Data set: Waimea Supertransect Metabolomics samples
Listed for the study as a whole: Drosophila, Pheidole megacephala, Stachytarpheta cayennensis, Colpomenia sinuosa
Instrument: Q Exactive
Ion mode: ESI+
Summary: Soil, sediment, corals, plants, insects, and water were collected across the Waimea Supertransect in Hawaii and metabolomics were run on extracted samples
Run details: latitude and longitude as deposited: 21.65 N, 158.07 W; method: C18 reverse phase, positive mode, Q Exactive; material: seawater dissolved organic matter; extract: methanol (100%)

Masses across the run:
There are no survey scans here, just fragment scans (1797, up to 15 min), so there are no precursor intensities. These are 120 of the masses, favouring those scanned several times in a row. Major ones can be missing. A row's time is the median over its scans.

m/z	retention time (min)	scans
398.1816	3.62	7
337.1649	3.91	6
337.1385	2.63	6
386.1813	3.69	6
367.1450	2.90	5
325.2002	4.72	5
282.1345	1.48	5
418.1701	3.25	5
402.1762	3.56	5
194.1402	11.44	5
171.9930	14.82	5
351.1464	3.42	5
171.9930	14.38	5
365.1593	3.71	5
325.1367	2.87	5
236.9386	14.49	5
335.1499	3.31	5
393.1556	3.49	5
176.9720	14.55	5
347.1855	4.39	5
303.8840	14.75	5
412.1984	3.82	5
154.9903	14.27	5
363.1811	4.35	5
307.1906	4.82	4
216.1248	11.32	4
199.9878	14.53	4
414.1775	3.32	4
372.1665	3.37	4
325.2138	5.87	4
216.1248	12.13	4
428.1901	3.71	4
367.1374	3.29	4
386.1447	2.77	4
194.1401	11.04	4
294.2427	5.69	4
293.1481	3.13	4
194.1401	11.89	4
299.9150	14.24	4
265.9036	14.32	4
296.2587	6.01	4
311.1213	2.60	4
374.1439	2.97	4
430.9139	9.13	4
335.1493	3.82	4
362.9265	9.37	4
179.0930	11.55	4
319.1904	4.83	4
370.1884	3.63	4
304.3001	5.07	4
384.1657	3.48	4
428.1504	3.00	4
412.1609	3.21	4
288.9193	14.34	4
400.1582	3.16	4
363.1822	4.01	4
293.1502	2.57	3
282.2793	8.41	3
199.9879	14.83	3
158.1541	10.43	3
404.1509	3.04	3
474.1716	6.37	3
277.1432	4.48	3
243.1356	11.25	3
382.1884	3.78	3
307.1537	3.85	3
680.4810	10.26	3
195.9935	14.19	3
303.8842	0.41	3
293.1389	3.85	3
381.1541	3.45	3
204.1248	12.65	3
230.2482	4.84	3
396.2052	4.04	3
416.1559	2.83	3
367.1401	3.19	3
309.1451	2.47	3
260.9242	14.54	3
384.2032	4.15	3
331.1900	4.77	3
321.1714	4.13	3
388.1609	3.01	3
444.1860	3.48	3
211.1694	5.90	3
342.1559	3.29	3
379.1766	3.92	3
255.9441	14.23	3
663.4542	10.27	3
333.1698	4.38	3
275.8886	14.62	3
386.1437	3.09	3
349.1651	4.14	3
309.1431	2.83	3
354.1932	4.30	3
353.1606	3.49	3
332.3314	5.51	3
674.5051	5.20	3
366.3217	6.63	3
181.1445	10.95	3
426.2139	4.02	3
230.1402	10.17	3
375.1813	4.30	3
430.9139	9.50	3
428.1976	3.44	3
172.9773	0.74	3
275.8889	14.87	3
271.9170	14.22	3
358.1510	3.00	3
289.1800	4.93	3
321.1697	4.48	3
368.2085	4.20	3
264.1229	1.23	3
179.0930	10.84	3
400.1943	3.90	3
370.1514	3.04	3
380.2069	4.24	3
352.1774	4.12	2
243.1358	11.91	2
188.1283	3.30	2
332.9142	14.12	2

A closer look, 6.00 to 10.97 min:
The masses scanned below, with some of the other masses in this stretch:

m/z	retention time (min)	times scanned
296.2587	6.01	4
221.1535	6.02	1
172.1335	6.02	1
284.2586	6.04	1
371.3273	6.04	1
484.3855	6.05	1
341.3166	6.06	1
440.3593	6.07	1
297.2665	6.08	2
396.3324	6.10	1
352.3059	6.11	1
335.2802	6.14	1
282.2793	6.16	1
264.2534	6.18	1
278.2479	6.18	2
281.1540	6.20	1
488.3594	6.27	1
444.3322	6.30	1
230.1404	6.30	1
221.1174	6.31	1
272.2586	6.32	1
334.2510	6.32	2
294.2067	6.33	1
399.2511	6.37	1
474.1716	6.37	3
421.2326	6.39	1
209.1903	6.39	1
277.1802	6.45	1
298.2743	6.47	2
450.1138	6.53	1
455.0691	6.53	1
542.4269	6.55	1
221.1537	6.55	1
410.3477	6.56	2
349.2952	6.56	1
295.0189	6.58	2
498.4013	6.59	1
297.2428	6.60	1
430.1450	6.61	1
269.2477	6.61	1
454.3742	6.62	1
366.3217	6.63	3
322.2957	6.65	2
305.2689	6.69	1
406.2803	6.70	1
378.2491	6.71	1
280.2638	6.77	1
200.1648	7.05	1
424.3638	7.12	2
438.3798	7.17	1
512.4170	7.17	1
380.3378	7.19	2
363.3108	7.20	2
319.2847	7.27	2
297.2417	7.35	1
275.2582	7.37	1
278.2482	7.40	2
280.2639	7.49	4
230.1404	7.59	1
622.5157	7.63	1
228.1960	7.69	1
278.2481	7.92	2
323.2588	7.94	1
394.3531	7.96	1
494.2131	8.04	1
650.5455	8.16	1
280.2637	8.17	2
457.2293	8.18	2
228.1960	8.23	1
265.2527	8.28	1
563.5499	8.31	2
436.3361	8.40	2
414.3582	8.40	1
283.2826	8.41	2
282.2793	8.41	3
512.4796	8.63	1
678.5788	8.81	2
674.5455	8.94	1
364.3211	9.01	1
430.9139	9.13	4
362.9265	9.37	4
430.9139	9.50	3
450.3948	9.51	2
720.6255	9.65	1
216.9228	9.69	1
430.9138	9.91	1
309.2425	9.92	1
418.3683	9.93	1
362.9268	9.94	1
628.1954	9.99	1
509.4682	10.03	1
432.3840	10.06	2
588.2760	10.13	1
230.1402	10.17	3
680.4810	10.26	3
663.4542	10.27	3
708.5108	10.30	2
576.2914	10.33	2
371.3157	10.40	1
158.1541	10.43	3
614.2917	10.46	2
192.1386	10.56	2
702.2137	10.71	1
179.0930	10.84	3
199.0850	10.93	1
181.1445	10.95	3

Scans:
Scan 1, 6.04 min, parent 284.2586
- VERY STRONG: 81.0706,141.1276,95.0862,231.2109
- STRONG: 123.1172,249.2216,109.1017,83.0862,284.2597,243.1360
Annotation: The ion is C17H34NO2+. (p = 1.00).
Fragment ions: m/z 284.2597 C17H34NO2+ (precursor); m/z 249.2216 C17H29O+ (H2O + NH3 lost); m/z 231.2109 C17H27+ (2 H2O + NH3 lost); m/z 141.1276 C9H17O+; m/z 123.1172 C9H15+; m/z 109.1017 C8H13+; m/z 95.0862 C7H11+; m/z 83.0862 C6H11+; m/z 81.0706 C6H9+

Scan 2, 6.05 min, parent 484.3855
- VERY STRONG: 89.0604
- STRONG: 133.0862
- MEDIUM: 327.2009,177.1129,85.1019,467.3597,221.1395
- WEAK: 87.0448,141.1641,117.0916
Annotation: C24H54NO8+; most likely C24H50O8 as [M+NH4]+. No structure assigned. (p = 0.96). Class: Organooxygen compounds.
Structure candidates for C24H50O8 [M+NH4]+, most likely first: CCCCCCCCCCOCCOCCOCCOCCOCCOCCOCCO: 0.56; none of these: 0.44
Fragment ions: m/z 467.3597 C24H51O8+ (NH3 lost); m/z 221.1395 C10H21O5+; m/z 177.1129 C8H17O4+; m/z 133.0862 C6H13O3+; m/z 89.0604 C4H9O2+; m/z 85.1019 C6H13+

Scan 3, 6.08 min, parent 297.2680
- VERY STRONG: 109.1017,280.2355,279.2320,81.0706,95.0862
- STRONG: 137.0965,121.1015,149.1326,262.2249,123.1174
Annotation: Fragments with one fitting formula: 95.0862 C7H11+, 81.0706 C6H9+.

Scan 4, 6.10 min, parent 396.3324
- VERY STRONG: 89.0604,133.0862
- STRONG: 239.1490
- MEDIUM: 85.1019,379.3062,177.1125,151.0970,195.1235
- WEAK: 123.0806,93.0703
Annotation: C20H46NO6+; most likely C20H42O6 as [M+NH4]+. No structure assigned. (p = 0.95). Class: Organooxygen compounds.
Structure candidates for C20H42O6 [M+NH4]+, most likely first: 2-[2-[2-[2-(2-decoxyethoxy)ethoxy]ethoxy]ethoxy]ethanol, CCCCCCCCCCOCCOCCOCCOCCOCCO: 0.52; CCCCC(C)CCCCOCCOCCOCCOCCOCCO: 0.06; CCCCCCC(C)CCOCCOCCOCCOCCOCCO: 0.05; CC(C)CCCCCCCOCCOCCOCCOCCOCCO: 0.04; CCCCCC(C)CCCOCCOCCOCCOCCOCCO: 0.04; none of these: 0.29
Fragment ions: m/z 379.3062 C20H43O6+ (NH3 lost); m/z 239.1490 C10H23O6+; m/z 195.1235 C8H19O5+; m/z 177.1125 C8H17O4+; m/z 151.0970 C6H15O4+; m/z 133.0862 C6H13O3+; m/z 89.0604 C4H9O2+; m/z 85.1019 C6H13+

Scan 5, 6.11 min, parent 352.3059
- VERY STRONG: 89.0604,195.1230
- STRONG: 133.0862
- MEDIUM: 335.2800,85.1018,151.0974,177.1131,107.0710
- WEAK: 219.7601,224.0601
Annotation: C18H42NO5+; most likely C18H38O5 as [M+NH4]+. No structure assigned. (p = 0.98).
Structure candidates for C18H38O5 [M+NH4]+, most likely first: 2-[2-[2-(2-decoxyethoxy)ethoxy]ethoxy]ethanol, CCCCCCCCCCOCCOCCOCCOCCO: 0.37; 2-[2-[2-[2-(8-methylnonoxy)ethoxy]ethoxy]ethoxy]ethanol, CC(C)CCCCCCCOCCOCCOCCOCCO: 0.05; none of these: 0.58
Fragment ions: m/z 335.2800 C18H39O5+ (NH3 lost); m/z 195.1230 C8H19O5+; m/z 151.0974 C6H15O4+; m/z 107.0710 C4H11O3+; m/z 85.1018 C6H13+

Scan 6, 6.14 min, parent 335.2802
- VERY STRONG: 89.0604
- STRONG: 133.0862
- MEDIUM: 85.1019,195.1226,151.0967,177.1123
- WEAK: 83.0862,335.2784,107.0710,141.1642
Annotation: Comes out with scan 5, and the two masses fit one molecule, C18H38O5, as [M+NH4]+ there and [M+H]+ here. So this ion is probably C18H39O5+.
Fragment ions: m/z 335.2784 C18H39O5+ (precursor); m/z 195.1226 C8H19O5+; m/z 151.0967 C6H15O4+; m/z 107.0710 C4H11O3+; m/z 85.1019 C6H13+; m/z 83.0862 C6H11+

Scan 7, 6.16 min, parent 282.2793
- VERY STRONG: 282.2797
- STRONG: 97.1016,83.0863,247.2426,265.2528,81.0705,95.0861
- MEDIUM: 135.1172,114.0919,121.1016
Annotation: [M+H]+ of C18H35NO. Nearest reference: FA 18:1 amide; the fit is partial. Class: fatty acid amide.
Fragment ions: m/z 282.2797 C18H36NO+ (precursor); m/z 265.2528 C18H33O+ (NH3 lost); m/z 247.2426 C18H31+ (H2O + NH3 lost); m/z 135.1172 C10H15+; m/z 121.1016 C9H13+; m/z 114.0919 C6H12NO+; m/z 97.1016 C7H13+; m/z 95.0861 C7H11+; m/z 83.0863 C6H11+; m/z 81.0705 C6H9+

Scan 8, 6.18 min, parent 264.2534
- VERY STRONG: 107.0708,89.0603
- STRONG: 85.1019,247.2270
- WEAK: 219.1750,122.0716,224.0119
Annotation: C14H34NO3+; most likely C14H30O3 as [M+NH4]+. No structure assigned. (p = 0.98). Class: Organooxygen compounds.
Structure candidates for C14H30O3 [M+NH4]+, most likely first: 2-(2-decoxyethoxy)ethanol, CCCCCCCCCCOCCOCCO: 0.30; 2-[2-(8-methylnonoxy)ethoxy]ethanol, CC(C)CCCCCCCOCCOCCO: 0.07; none of these: 0.63
Fragment ions: m/z 247.2270 C14H31O3+ (NH3 lost); m/z 107.0708 C4H11O3+; m/z 85.1019 C6H13+

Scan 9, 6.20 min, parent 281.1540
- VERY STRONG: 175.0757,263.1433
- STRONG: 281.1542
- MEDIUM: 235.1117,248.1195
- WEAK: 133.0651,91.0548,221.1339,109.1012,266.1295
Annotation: C19H21O2+; most likely C19H20O2 as [M+H]+. No structure assigned. (p = 0.84).
Fragment ions: m/z 281.1542 C19H21O2+ (precursor); m/z 263.1433 C19H19O+ (H2O lost); m/z 235.1117 C17H15O+ (C2H6O lost); m/z 175.0757 C11H11O2+; m/z 133.0651 C9H9O+

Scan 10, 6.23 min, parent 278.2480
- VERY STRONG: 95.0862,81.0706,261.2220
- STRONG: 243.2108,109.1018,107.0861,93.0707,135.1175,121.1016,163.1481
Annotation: The ion is C18H32NO+. (p = 0.96).
Fragment ions: m/z 261.2220 C18H29O+ (NH3 lost); m/z 243.2108 C18H27+ (H2O + NH3 lost); m/z 163.1481 C12H19+; m/z 135.1175 C10H15+; m/z 121.1016 C9H13+; m/z 109.1018 C8H13+; m/z 107.0861 C8H11+; m/z 95.0862 C7H11+; m/z 93.0707 C7H9+; m/z 81.0706 C6H9+

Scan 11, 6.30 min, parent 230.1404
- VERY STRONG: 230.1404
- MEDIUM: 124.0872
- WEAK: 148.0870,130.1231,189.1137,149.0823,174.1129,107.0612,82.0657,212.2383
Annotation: The ion is C12H16N5+. Another ion of the same compound would help confirm this. (p = 0.92).
Fragment ions: m/z 230.1404 C12H16N5+ (precursor); m/z 189.1137 C10H13N4+ (C2H3N lost); m/z 149.0823 C7H9N4+ (C5H7N lost); m/z 148.0870 C8H10N3+ (C4H6N2 lost); m/z 124.0872 C6H10N3+; m/z 107.0612 C6H7N2+; m/z 82.0657 C5H8N+

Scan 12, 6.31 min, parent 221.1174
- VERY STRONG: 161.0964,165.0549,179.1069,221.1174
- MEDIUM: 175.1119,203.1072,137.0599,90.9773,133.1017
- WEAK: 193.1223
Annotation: The ion is C13H17O3+. (p = 1.00).
Fragment ions: m/z 221.1174 C13H17O3+ (precursor); m/z 203.1072 C13H15O2+ (H2O lost); m/z 193.1223 C12H17O2+ (CO lost); m/z 179.1069 C11H15O2+ (C2H2O lost); m/z 175.1119 C12H15O+ (CH2O2 lost); m/z 165.0549 C9H9O3+ (C4H8 lost); m/z 161.0964 C11H13O+ (C2H4O2 lost); m/z 137.0599 C8H9O2+ (C5H8O lost); m/z 133.1017 C10H13+ (C3H4O3 lost)

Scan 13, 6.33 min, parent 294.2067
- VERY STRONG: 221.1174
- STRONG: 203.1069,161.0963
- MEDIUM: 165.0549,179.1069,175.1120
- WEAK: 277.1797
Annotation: The ion is C17H28NO3+. (p = 1.00). Class: Benzene and substituted derivatives.
Fragment ions: m/z 221.1174 C13H17O3+ (C4H11N lost); m/z 179.1069 C11H15O2+; m/z 175.1120 C12H15O+; m/z 165.0549 C9H9O3+; m/z 161.0963 C11H13O+

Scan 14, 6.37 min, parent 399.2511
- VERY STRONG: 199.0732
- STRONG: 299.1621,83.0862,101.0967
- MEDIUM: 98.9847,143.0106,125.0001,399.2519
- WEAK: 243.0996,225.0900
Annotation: [M+H]+ of Tri(butoxyethyl)phosphate (C18H39O7P); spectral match. CCCCOCCOP(=O)(OCCOCCCC)OCCOCCCC. Belongs to Organic acids and derivatives / Organic phosphoric acids and derivatives.
Fragment ions: m/z 399.2519 C18H40O7P+ (precursor); m/z 299.1621 C12H28O6P+; m/z 243.0996 C8H20O6P+; m/z 225.0900 C8H18O5P+; m/z 199.0732 C6H16O5P+; m/z 143.0106 C2H8O5P+; m/z 125.0001 C2H6O4P+; m/z 101.0967 C6H13O+; m/z 98.9847 H4O4P+; m/z 83.0862 C6H11+

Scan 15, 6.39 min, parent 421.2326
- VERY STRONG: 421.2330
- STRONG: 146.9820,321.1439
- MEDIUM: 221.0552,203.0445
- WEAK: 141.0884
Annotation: Comes out with scan 14, and together they fit one molecule, C18H39O7P, as [M+H]+ there and [M+Na]+ here. That would make the ion C18H39NaO7P+.
Structure candidates for C18H39O7P [M+Na]+, most likely first: Tri(butoxyethyl)phosphate, CCCCOCCOP(=O)(OCCOCCCC)OCCOCCCC: 0.17; none of these: 0.83
Fragment ions: m/z 421.2330 C18H39NaO7P+ (precursor); m/z 321.1439 C12H27NaO6P+; m/z 221.0552 C6H15NaO5P+; m/z 203.0445 C6H13NaO4P+; m/z 146.9820 C2H5NaO4P+; m/z 141.0884 C6H14NaO2+

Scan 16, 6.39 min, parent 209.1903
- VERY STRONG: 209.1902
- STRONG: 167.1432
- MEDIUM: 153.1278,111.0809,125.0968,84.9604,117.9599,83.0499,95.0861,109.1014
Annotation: The ion is C14H25O+. (p = 1.00).
Structure candidates for C14H26O2 [M+H-H2O]+, most likely first: 2,4,7,9-Tetramethyl-5-decyne-4,7-diol, CC(C)CC(C)(O)C#CC(C)(O)CC(C)C: 0.20; none of these: 0.80
Fragment ions: m/z 209.1902 C14H25O+ (precursor); m/z 167.1432 C11H19O+ (C3H6 lost); m/z 153.1278 C10H17O+ (C4H8 lost); m/z 125.0968 C8H13O+ (C6H12 lost); m/z 111.0809 C7H11O+ (C7H14 lost); m/z 109.1014 C8H13+; m/z 95.0861 C7H11+; m/z 83.0499 C5H7O+

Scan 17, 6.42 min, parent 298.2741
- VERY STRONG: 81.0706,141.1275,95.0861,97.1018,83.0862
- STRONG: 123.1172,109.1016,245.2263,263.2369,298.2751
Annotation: The ion is C18H36NO2+. (p = 1.00). Class: Fatty Acyls.
Fragment ions: m/z 298.2751 C18H36NO2+ (precursor); m/z 263.2369 C18H31O+ (H2O + NH3 lost); m/z 245.2263 C18H29+ (2 H2O + NH3 lost); m/z 141.1275 C9H17O+; m/z 123.1172 C9H15+; m/z 109.1016 C8H13+; m/z 97.1018 C7H13+; m/z 95.0861 C7H11+; m/z 83.0862 C6H11+; m/z 81.0706 C6H9+

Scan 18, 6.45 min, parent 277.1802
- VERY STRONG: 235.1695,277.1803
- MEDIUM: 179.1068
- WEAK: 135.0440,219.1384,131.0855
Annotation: The ion is C17H25O3+. (p = 0.99).
Fragment ions: m/z 277.1803 C17H25O3+ (precursor); m/z 235.1695 C15H23O2+ (C2H2O lost); m/z 179.1068 C11H15O2+ (C6H10O lost)

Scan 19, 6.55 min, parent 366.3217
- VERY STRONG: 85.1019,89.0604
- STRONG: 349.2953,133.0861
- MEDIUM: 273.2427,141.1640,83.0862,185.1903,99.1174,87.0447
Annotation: C19H44NO5+; most likely C19H40O5 as [M+NH4]+. No structure assigned. (p = 0.99). Class: Organooxygen compounds.
Fragment ions: m/z 349.2953 C19H41O5+ (NH3 lost); m/z 273.2427 C16H33O3+; m/z 185.1903 C12H25O+; m/z 141.1640 C10H21+; m/z 99.1174 C7H15+; m/z 87.0447 C4H7O2+; m/z 85.1019 C6H13+; m/z 83.0862 C6H11+

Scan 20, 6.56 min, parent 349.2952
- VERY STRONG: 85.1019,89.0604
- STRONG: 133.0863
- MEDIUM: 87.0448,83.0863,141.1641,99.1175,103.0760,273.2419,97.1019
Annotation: Elutes with scan 19, and the two masses fit one molecule, C19H40O5, as [M+NH4]+ there and [M+H]+ here. So this ion is probably C19H41O5+.
Fragment ions: m/z 141.1641 C10H21+; m/z 103.0760 C5H11O2+; m/z 99.1175 C7H15+; m/z 97.1019 C7H13+; m/z 87.0448 C4H7O2+; m/z 85.1019 C6H13+; m/z 83.0863 C6H11+

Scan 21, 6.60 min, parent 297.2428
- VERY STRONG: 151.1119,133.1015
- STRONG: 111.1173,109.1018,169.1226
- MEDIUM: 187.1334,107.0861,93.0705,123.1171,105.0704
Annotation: The ion is C18H33O3+. (p = 0.97).
Fragment ions: m/z 187.1334 C10H19O3+; m/z 169.1226 C10H17O2+; m/z 151.1119 C10H15O+; m/z 133.1015 C10H13+; m/z 123.1171 C9H15+; m/z 111.1173 C8H15+; m/z 109.1018 C8H13+; m/z 107.0861 C8H11+; m/z 105.0704 C8H9+; m/z 93.0705 C7H9+

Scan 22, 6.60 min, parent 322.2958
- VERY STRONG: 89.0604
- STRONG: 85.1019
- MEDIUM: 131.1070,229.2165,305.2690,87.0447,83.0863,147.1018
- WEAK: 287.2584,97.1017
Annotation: C17H40NO4+; most likely C17H36O4 as [M+NH4]+. No structure assigned. (p = 0.99). Class: Organooxygen compounds.
Structure candidates for C17H36O4 [M+NH4]+, most likely first: CCCCCCCCCCOCCOCCOCC(C)O (in silico): 0.16; none of these: 0.84
Fragment ions: m/z 305.2690 C17H37O4+ (NH3 lost); m/z 287.2584 C17H35O3+ (H2O + NH3 lost); m/z 229.2165 C14H29O2+; m/z 147.1018 C7H15O3+; m/z 131.1070 C7H15O2+; m/z 87.0447 C4H7O2+; m/z 85.1019 C6H13+; m/z 83.0863 C6H11+

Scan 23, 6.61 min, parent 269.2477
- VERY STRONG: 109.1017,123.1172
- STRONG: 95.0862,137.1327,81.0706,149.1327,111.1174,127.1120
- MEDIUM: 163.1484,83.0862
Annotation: C17H33O2+; most likely C17H32O2 as [M+H]+. No structure assigned. (p = 0.83).
Fragment ions: m/z 137.1327 C10H17+; m/z 127.1120 C8H15O+; m/z 123.1172 C9H15+; m/z 111.1174 C8H15+; m/z 109.1017 C8H13+; m/z 95.0862 C7H11+; m/z 83.0862 C6H11+; m/z 81.0706 C6H9+

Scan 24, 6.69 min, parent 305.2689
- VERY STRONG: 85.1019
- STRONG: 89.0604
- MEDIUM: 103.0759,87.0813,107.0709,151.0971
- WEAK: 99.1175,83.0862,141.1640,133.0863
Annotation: Elutes with scan 22, and together they fit one molecule, C17H36O4, as [M+NH4]+ there and [M+H]+ here. The ion is then C17H37O4+.
Structure candidates for C17H36O4 [M+H]+, most likely first: 2-[2-(2-undecoxyethoxy)ethoxy]ethanol, CCCCCCCCCCCOCCOCCOCCO: 0.07; CCCCCCCCCCOCCOCC(C)OCCO (in silico): 0.04; none of these: 0.89
Fragment ions: m/z 151.0971 C6H15O4+; m/z 107.0709 C4H11O3+; m/z 103.0759 C5H11O2+; m/z 99.1175 C7H15+; m/z 87.0813 C5H11O+; m/z 85.1019 C6H13+

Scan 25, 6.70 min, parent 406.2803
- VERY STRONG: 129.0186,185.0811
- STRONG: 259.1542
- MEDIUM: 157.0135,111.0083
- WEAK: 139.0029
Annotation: C20H40NO7+; most likely C20H36O7 as [M+NH4]+. No structure assigned. (p = 0.99).
Structure candidates for C20H36O7 [M+NH4]+, most likely first: CCCCCCOC(=O)C(O)(CC(=O)OCCCC)CC(=O)OCCCC: 0.28; CCCCCCOC(=O)CC(O)(CC(=O)OCCCC)C(=O)OCCCC (in silico): 0.15; tributyl 2-ethoxypropane-1,2,3-tricarboxylate, CCCCOC(=O)CC(CC(=O)OCCCC)(OCC)C(=O)OCCCC: 0.04; none of these: 0.53
Fragment ions: m/z 259.1542 C13H23O5+; m/z 185.0811 C9H13O4+; m/z 157.0135 C6H5O5+; m/z 129.0186 C5H5O4+; m/z 111.0083 C5H3O3+

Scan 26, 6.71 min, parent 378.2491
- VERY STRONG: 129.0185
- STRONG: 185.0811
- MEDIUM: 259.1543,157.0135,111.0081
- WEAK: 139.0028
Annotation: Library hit: Tributyl citrate; C18H32O7; [M+NH4]+; CCCCOC(=O)CC(O)(CC(=O)OCCCC)C(=O)OCCCC.
Fragment ions: m/z 259.1543 C13H23O5+; m/z 185.0811 C9H13O4+; m/z 157.0135 C6H5O5+; m/z 129.0185 C5H5O4+; m/z 111.0081 C5H3O3+

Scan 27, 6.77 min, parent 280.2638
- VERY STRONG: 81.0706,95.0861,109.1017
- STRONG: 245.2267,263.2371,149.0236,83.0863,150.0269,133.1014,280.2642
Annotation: The ion is C18H34NO+. (p = 0.99).
Fragment ions: m/z 280.2642 C18H34NO+ (precursor); m/z 263.2371 C18H31O+ (NH3 lost); m/z 245.2267 C18H29+ (H2O + NH3 lost); m/z 133.1014 C10H13+; m/z 109.1017 C8H13+; m/z 95.0861 C7H11+; m/z 83.0863 C6H11+; m/z 81.0706 C6H9+

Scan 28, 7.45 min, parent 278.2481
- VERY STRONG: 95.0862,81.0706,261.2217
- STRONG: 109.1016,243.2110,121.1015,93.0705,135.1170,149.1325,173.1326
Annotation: The ion is C18H32NO+. (p = 0.96).
Fragment ions: m/z 261.2217 C18H29O+ (NH3 lost); m/z 243.2110 C18H27+ (H2O + NH3 lost); m/z 149.1325 C11H17+; m/z 135.1170 C10H15+; m/z 121.1015 C9H13+; m/z 109.1016 C8H13+; m/z 95.0862 C7H11+; m/z 93.0705 C7H9+; m/z 81.0706 C6H9+

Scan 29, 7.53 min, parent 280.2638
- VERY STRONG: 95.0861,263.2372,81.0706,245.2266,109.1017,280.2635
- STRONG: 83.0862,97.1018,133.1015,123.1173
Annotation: The ion is C18H34NO+. (p = 0.99).
Fragment ions: m/z 280.2635 C18H34NO+ (precursor); m/z 263.2372 C18H31O+ (NH3 lost); m/z 245.2266 C18H29+ (H2O + NH3 lost); m/z 133.1015 C10H13+; m/z 123.1173 C9H15+; m/z 109.1017 C8H13+; m/z 97.1018 C7H13+; m/z 95.0861 C7H11+; m/z 83.0862 C6H11+; m/z 81.0706 C6H9+

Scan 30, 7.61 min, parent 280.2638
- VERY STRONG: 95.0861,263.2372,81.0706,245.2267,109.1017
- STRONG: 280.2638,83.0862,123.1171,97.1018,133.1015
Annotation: The ion is C18H34NO+. (p = 0.99). Class: Fatty Acyls.
Fragment ions: m/z 280.2638 C18H34NO+ (precursor); m/z 263.2372 C18H31O+ (NH3 lost); m/z 245.2267 C18H29+ (H2O + NH3 lost); m/z 133.1015 C10H13+; m/z 123.1171 C9H15+; m/z 109.1017 C8H13+; m/z 97.1018 C7H13+; m/z 95.0861 C7H11+; m/z 83.0862 C6H11+; m/z 81.0706 C6H9+

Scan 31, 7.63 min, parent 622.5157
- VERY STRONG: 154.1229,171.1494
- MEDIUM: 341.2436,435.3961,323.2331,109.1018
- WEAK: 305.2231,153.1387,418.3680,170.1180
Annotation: Candidate ion formulas, none certain: C36H68N3O5+, score 0.57. Assuming C36H68N3O5+: peaks explained: 435.3961 C27H51N2O2+, 341.2436 C18H33N2O4+, 323.2331 C18H31N2O3+, 305.2231 C18H29N2O2+, 171.1494 C9H19N2O+, 154.1229 C9H16NO+, 109.1018 C8H13+.

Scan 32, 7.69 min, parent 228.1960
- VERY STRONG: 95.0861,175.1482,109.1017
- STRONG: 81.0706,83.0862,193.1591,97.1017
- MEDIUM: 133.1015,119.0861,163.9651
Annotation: The ion is C13H26NO2+. (p = 1.00). Class: Fatty Acyls.
Fragment ions: m/z 193.1591 C13H21O+ (H2O + NH3 lost); m/z 175.1482 C13H19+ (2 H2O + NH3 lost); m/z 133.1015 C10H13+; m/z 119.0861 C9H11+; m/z 109.1017 C8H13+; m/z 97.1017 C7H13+; m/z 95.0861 C7H11+; m/z 83.0862 C6H11+; m/z 81.0706 C6H9+

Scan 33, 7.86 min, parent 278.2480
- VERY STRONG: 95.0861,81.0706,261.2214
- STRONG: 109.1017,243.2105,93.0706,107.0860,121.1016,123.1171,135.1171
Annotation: The ion is C18H32NO+. (p = 0.96).
Fragment ions: m/z 261.2214 C18H29O+ (NH3 lost); m/z 135.1171 C10H15+; m/z 123.1171 C9H15+; m/z 121.1016 C9H13+; m/z 109.1017 C8H13+; m/z 107.0860 C8H11+; m/z 95.0861 C7H11+; m/z 93.0706 C7H9+; m/z 81.0706 C6H9+

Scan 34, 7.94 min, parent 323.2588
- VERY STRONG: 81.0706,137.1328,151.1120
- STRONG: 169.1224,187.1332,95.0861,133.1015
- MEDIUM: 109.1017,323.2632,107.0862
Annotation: C20H35O3+; most likely C20H34O3 as [M+H]+. No structure assigned. (p = 0.77). Class: Prenol lipids.
Fragment ions: m/z 323.2632 C20H35O3+ (precursor); m/z 187.1332 C10H19O3+; m/z 169.1224 C10H17O2+; m/z 151.1120 C10H15O+; m/z 137.1328 C10H17+; m/z 133.1015 C10H13+; m/z 109.1017 C8H13+; m/z 107.0862 C8H11+; m/z 95.0861 C7H11+; m/z 81.0706 C6H9+

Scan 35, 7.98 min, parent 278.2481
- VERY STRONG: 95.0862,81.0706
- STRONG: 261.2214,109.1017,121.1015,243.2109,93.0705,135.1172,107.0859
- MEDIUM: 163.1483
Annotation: The ion is C18H32NO+. (p = 0.96).
Fragment ions: m/z 261.2214 C18H29O+ (NH3 lost); m/z 243.2109 C18H27+ (H2O + NH3 lost); m/z 163.1483 C12H19+; m/z 135.1172 C10H15+; m/z 121.1015 C9H13+; m/z 109.1017 C8H13+; m/z 107.0859 C8H11+; m/z 95.0862 C7H11+; m/z 93.0705 C7H9+; m/z 81.0706 C6H9+

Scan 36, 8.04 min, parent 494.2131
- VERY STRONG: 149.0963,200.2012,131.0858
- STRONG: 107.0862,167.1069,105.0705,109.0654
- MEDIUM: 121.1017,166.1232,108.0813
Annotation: Candidate ion formulas, none certain: C23H32N3O9+, score 0.35. Fragments with one fitting formula: 166.1232 C10H16NO+, 131.0858 C10H11+, 121.1017 C9H13+, 109.0654 C7H9O+, 108.0813 C7H10N+, 107.0862 C8H11+, 105.0705 C8H9+.

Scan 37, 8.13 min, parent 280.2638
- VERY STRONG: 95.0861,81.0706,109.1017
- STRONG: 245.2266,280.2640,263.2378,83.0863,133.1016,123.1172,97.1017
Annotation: The ion is C18H34NO+. (p = 0.99). Class: Fatty Acyls.
Fragment ions: m/z 280.2640 C18H34NO+ (precursor); m/z 263.2378 C18H31O+ (NH3 lost); m/z 245.2266 C18H29+ (H2O + NH3 lost); m/z 133.1016 C10H13+; m/z 123.1172 C9H15+; m/z 109.1017 C8H13+; m/z 97.1017 C7H13+; m/z 95.0861 C7H11+; m/z 83.0863 C6H11+; m/z 81.0706 C6H9+

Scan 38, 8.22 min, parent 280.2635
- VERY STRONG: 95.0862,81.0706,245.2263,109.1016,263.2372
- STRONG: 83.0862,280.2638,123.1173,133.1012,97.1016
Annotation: The ion is C18H34NO+. (p = 0.99). Class: Fatty Acyls.
Fragment ions: m/z 280.2638 C18H34NO+ (precursor); m/z 263.2372 C18H31O+ (NH3 lost); m/z 245.2263 C18H29+ (H2O + NH3 lost); m/z 133.1012 C10H13+; m/z 123.1173 C9H15+; m/z 109.1016 C8H13+; m/z 97.1016 C7H13+; m/z 95.0862 C7H11+; m/z 83.0862 C6H11+; m/z 81.0706 C6H9+

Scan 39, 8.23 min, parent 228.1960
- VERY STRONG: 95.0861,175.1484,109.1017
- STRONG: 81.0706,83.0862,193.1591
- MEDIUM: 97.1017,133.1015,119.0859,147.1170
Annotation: The ion is C13H26NO2+. (p = 1.00). Class: Fatty Acyls.
Fragment ions: m/z 193.1591 C13H21O+ (H2O + NH3 lost); m/z 175.1484 C13H19+ (2 H2O + NH3 lost); m/z 147.1170 C11H15+; m/z 133.1015 C10H13+; m/z 119.0859 C9H11+; m/z 109.1017 C8H13+; m/z 97.1017 C7H13+; m/z 95.0861 C7H11+; m/z 83.0862 C6H11+; m/z 81.0706 C6H9+

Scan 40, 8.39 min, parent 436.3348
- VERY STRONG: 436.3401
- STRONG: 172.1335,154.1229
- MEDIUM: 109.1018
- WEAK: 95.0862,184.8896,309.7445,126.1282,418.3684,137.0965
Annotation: Candidate ion formulas, none certain: C26H47NO2P+, score 0.11. Fragments with one fitting formula: 109.1018 C8H13+.

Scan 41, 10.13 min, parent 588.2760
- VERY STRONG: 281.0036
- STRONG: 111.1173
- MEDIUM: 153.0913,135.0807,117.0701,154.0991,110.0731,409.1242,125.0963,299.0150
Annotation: Fragments with one fitting formula: 117.0701 C9H9+, 111.1173 C8H15+.

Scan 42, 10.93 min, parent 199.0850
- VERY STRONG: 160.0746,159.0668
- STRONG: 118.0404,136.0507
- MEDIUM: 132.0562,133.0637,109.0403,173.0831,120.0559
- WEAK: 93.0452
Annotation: Fragments with one fitting formula: 132.0562 C7H6N3+, 120.0559 C6H6N3+, 109.0403 C5H5N2O+.

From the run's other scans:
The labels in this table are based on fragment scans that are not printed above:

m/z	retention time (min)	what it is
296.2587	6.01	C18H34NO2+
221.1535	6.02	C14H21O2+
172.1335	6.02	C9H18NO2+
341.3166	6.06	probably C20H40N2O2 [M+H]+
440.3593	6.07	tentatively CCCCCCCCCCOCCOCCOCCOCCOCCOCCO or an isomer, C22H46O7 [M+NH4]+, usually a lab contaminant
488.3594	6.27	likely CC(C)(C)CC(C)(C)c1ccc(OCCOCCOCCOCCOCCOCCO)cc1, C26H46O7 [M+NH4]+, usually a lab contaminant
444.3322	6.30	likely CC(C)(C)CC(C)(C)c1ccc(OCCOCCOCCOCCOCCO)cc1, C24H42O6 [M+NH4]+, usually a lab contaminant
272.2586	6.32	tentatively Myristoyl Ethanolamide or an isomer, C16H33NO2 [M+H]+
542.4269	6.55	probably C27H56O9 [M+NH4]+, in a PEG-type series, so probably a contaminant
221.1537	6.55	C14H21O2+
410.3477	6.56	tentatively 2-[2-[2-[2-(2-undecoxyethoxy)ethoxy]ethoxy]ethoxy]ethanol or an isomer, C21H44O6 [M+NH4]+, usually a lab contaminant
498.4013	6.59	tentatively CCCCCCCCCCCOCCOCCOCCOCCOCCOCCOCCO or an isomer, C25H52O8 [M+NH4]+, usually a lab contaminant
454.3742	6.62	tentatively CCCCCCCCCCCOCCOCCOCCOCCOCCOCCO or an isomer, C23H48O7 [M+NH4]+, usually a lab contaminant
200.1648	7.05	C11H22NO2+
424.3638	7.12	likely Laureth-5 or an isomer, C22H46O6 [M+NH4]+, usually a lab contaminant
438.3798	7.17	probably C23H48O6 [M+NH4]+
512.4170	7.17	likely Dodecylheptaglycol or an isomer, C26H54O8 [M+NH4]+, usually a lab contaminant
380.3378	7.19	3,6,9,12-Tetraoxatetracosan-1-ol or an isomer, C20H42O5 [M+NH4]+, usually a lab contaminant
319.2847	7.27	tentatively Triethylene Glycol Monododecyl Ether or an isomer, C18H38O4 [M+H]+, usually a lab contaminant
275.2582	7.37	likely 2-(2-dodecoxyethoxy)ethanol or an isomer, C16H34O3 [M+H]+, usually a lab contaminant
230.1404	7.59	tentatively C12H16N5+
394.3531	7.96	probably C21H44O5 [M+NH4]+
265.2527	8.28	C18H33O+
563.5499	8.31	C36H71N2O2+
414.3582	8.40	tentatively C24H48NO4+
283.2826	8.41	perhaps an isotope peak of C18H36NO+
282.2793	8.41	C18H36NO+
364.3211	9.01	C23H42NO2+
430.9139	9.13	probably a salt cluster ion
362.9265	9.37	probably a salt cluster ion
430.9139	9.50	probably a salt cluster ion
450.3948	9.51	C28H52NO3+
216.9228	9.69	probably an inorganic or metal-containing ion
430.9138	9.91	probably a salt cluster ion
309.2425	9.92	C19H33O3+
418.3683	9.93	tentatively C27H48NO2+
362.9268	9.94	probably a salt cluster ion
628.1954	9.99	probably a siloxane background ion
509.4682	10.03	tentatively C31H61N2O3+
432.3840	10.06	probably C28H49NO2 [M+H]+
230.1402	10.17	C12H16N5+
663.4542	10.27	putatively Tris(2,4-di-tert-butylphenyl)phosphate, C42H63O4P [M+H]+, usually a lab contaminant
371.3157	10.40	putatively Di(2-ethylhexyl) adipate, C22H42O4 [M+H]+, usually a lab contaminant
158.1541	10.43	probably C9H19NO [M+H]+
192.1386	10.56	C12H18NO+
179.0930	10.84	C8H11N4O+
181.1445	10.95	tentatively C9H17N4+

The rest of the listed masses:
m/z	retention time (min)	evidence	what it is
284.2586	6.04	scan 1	C17H34NO2+
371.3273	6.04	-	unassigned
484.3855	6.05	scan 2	probably C24H50O8 [M+NH4]+, in a PEG-type series, so probably a contaminant
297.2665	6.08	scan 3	unassigned
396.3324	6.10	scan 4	probably C20H42O6 [M+NH4]+, in a PEG-type series, so probably a contaminant
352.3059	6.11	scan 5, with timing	probably [M+NH4]+ of the molecule that gives 335.2802 (C18H38O5)
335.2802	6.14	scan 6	probably C18H38O5 [M+H]+
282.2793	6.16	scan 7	tentatively FA 18:1 amide or an isomer, C18H35NO [M+H]+, usually a lab contaminant
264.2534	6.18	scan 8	probably C14H30O3 [M+NH4]+, in a PEG-type series, so probably a contaminant
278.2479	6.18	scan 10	C18H32NO+
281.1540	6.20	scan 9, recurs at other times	probably C19H20O2 [M+H]+ (perhaps background, or a peak's tail)
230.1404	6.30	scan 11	probably C12H16N5+
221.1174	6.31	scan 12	C13H17O3+
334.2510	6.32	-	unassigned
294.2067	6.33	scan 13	C17H28NO3+
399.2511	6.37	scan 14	putatively Tri(butoxyethyl)phosphate, C18H39O7P [M+H]+, usually a lab contaminant
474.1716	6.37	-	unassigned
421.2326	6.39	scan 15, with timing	probably [M+Na]+ of the molecule that gives 399.2511 (putatively Tri(butoxyethyl)phosphate), usually a lab contaminant
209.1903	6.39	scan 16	C14H25O+
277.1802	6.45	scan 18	C17H25O3+
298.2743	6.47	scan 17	C18H36NO2+
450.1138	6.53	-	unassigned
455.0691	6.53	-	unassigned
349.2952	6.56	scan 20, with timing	probably [M+H]+ of the molecule that gives 366.3217 (C19H40O5), in a PEG-type series, so probably a contaminant
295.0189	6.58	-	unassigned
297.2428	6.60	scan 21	C18H33O3+
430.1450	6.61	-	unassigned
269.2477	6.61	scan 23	probably C17H32O2 [M+H]+
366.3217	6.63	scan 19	probably C19H40O5 [M+NH4]+, in a PEG-type series, so probably a contaminant
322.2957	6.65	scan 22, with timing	probably [M+NH4]+ of the molecule that gives 305.2689 (C17H36O4)
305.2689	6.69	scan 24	probably C17H36O4 [M+H]+
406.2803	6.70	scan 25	probably C20H36O7 [M+NH4]+
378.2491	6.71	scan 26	putatively Tributyl citrate, C18H32O7 [M+NH4]+, usually a lab contaminant
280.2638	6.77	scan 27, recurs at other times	C18H34NO+ (perhaps background, or a peak's tail)
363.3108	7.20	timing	probably [M+H]+ of the molecule that gives 380.3378 (3,6,9,12-Tetraoxatetracosan-1-ol or an isomer), usually a lab contaminant
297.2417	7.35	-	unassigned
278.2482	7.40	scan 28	C18H32NO+
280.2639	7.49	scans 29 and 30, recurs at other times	C18H34NO+ (perhaps background, or a peak's tail)
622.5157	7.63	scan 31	unassigned
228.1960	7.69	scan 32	C13H26NO2+
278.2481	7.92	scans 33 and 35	C18H32NO+
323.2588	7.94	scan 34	probably C20H34O3 [M+H]+
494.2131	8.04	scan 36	unassigned
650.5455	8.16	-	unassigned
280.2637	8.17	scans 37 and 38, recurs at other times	C18H34NO+ (perhaps background, or a peak's tail)
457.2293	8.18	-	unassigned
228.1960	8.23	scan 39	C13H26NO2+
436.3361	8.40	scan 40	unassigned
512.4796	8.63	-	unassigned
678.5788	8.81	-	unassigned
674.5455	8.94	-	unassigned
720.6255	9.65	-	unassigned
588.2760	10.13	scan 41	unassigned
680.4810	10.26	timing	probably [M+NH4]+ of the molecule that gives 663.4542 (putatively Tris(2,4-di-tert-butylphenyl)phosphate), usually a lab contaminant
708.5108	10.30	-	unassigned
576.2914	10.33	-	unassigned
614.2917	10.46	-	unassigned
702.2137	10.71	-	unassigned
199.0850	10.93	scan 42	unassigned

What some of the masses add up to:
- At 6.14 min, 2 masses probably come from one molecule, C18H38O5: 335.2802 [M+H]+ and 352.3059 [M+NH4]+.
- At 6.37 min, 2 masses probably come from one molecule, putatively Tri(butoxyethyl)phosphate (C18H39O7P), usually a lab contaminant: 399.2511 [M+H]+ and 421.2326 [M+Na]+.
- At 6.63 min, 2 masses probably come from one molecule, C19H40O5, in a PEG-type series, so probably a contaminant: 366.3217 [M+NH4]+ and 349.2952 [M+H]+.
- At 6.69 min, 2 masses probably come from one molecule, C17H36O4: 305.2689 [M+H]+ and 322.2957 [M+NH4]+.
- At 7.19 min, 2 masses probably come from one molecule, 3,6,9,12-Tetraoxatetracosan-1-ol or an isomer (C20H42O5), usually a lab contaminant: 380.3378 [M+NH4]+ and 363.3108 [M+H]+.
- At 10.27 min, 2 masses probably come from one molecule, putatively Tris(2,4-di-tert-butylphenyl)phosphate (C42H63O4P), usually a lab contaminant: 663.4542 [M+H]+ and 680.4810 [M+NH4]+.